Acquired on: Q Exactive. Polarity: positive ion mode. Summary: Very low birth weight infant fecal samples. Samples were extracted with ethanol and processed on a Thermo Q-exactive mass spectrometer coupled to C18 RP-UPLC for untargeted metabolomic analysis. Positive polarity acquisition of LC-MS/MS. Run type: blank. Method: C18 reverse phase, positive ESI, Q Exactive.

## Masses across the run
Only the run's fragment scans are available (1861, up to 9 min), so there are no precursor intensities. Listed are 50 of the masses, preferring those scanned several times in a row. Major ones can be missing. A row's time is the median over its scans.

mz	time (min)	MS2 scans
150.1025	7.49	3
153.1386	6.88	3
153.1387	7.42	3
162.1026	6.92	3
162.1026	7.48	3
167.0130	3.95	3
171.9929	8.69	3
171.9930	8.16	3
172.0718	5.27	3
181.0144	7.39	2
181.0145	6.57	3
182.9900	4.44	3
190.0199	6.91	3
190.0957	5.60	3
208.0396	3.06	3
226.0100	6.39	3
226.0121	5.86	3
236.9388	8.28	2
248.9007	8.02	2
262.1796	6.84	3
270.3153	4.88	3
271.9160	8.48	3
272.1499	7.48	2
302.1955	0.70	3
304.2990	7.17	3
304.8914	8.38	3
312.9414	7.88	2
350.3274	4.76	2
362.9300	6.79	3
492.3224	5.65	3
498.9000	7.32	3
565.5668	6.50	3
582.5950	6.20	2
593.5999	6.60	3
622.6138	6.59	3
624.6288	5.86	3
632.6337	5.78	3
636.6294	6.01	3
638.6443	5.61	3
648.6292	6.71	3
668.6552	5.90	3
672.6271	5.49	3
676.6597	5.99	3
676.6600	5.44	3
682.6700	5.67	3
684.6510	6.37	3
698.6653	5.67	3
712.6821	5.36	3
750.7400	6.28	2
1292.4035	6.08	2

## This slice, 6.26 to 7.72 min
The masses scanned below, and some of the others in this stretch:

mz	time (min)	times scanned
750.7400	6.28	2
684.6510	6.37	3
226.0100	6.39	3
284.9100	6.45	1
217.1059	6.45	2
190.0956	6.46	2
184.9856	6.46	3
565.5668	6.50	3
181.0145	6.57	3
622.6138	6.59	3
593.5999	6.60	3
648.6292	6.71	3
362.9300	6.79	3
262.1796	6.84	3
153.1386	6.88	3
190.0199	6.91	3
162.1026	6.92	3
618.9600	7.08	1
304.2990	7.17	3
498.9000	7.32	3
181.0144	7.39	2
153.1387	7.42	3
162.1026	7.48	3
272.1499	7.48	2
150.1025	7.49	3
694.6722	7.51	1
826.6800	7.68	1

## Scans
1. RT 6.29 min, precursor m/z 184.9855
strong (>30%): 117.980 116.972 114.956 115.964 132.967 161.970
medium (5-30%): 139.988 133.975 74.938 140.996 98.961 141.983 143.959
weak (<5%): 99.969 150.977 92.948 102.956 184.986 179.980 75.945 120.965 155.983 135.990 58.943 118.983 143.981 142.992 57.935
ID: Reads as inorganic or metal-containing ion.

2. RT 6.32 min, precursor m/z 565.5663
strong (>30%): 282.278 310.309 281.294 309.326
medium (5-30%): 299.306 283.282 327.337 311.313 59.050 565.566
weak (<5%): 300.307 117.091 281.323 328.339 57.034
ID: Assigned product ions: 327.337 C20H43N2O+, 310.309 C20H40NO+, 309.326 C20H41N2+, 299.306 C18H39N2O+, 282.278 C18H36NO+, 281.294 C18H37N2+. Likely N-[2-(hexadecanoylamino)ethyl]octadecanamide, CCCCCCCCCCCCCCCCCC(=O)NCCNC(=O)CCCCCCCCCCCCCCC or a close isomer (C36H72N2O2, [M+H]+).

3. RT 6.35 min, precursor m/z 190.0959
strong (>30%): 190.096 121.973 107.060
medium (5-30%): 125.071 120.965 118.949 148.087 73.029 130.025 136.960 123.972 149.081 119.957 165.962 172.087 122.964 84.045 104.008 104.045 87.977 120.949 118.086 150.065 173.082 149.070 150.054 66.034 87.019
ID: By mass alone: 118.086 C5H12NO2+, 107.060 C6H7N2+, 84.045 C4H6NO+, 66.034 C4H4N+. Possible markers: 84.045 (glutamate or glutamine fragment).

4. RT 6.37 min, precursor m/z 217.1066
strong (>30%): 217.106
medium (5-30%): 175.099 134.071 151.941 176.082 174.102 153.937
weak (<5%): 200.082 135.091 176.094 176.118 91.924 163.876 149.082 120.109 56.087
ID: By mass alone: 174.102 C10H12N3+, 135.091 C8H11N2+, 134.071 C7H8N3+.

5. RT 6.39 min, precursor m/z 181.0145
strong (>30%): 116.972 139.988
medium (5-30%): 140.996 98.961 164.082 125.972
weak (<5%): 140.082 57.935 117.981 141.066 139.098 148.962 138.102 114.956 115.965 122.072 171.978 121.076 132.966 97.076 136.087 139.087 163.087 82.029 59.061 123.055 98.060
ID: Likely nickel adduct ion: NiC6H9N3+.

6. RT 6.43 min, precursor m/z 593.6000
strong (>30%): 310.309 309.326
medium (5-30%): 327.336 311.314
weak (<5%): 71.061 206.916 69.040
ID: Likely CCCCCCCCCCCCCCCCCC(=O)NCCNC(=O)CCCCCCCCCCCCCCCCC or a close isomer (C38H76N2O2, [M+H]+). Likely class: Fatty Acyls.

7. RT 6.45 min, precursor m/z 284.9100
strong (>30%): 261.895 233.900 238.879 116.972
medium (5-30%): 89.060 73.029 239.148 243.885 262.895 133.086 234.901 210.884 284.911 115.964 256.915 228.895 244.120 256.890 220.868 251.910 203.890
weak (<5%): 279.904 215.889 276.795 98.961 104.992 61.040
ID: Reads as inorganic or metal-containing ion.

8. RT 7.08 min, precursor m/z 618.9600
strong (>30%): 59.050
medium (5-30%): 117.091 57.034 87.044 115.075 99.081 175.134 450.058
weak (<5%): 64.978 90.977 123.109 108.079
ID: By mass alone: 87.044 C4H7O2+, 59.050 C3H7O+, 57.034 C3H5O+.

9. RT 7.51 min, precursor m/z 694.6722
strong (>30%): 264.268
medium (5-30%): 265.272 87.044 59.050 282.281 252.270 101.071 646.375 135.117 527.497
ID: Tentative composition C44H88NO4+. This ion alone may not settle the call.

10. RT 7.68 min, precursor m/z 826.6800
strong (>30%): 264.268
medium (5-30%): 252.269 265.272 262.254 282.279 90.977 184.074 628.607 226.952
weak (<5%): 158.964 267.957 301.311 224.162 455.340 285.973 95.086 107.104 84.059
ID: Likely the lipid HexCer 42:2;O3 (C48H91NO9, [M+H]+).

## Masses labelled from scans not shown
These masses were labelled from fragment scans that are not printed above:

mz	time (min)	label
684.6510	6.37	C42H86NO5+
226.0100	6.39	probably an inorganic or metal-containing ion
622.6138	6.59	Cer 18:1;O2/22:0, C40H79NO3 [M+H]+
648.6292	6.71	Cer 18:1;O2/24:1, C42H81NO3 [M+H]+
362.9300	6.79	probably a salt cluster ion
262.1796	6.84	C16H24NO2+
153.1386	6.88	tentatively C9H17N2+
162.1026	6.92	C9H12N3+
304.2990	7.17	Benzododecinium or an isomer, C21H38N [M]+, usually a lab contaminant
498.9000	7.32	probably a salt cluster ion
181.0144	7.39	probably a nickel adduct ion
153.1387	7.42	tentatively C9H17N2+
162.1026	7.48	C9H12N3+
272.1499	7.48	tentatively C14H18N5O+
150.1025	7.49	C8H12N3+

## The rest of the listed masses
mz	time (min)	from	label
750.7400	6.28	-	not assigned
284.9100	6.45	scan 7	probably an inorganic or metal-containing ion
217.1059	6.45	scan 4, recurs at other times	not assigned (perhaps background, or a peak's tail)
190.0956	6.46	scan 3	not assigned
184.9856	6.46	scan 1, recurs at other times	probably an inorganic or metal-containing ion (perhaps background, or a peak's tail)
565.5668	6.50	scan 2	likely N-[2-(hexadecanoylamino)ethyl]octadecanamide or an isomer, C36H72N2O2 [M+H]+, usually a lab contaminant
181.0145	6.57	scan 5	probably a nickel adduct ion
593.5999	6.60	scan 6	likely CCCCCCCCCCCCCCCCCC(=O)NCCNC(=O)CCCCCCCCCCCCCCCCC or an isomer, C38H76N2O2 [M+H]+, usually a lab contaminant
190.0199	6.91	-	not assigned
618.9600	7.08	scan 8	not assigned
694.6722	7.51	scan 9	tentatively C44H88NO4+
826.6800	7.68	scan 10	likely HexCer 42:2;O3, C48H91NO9 [M+H]+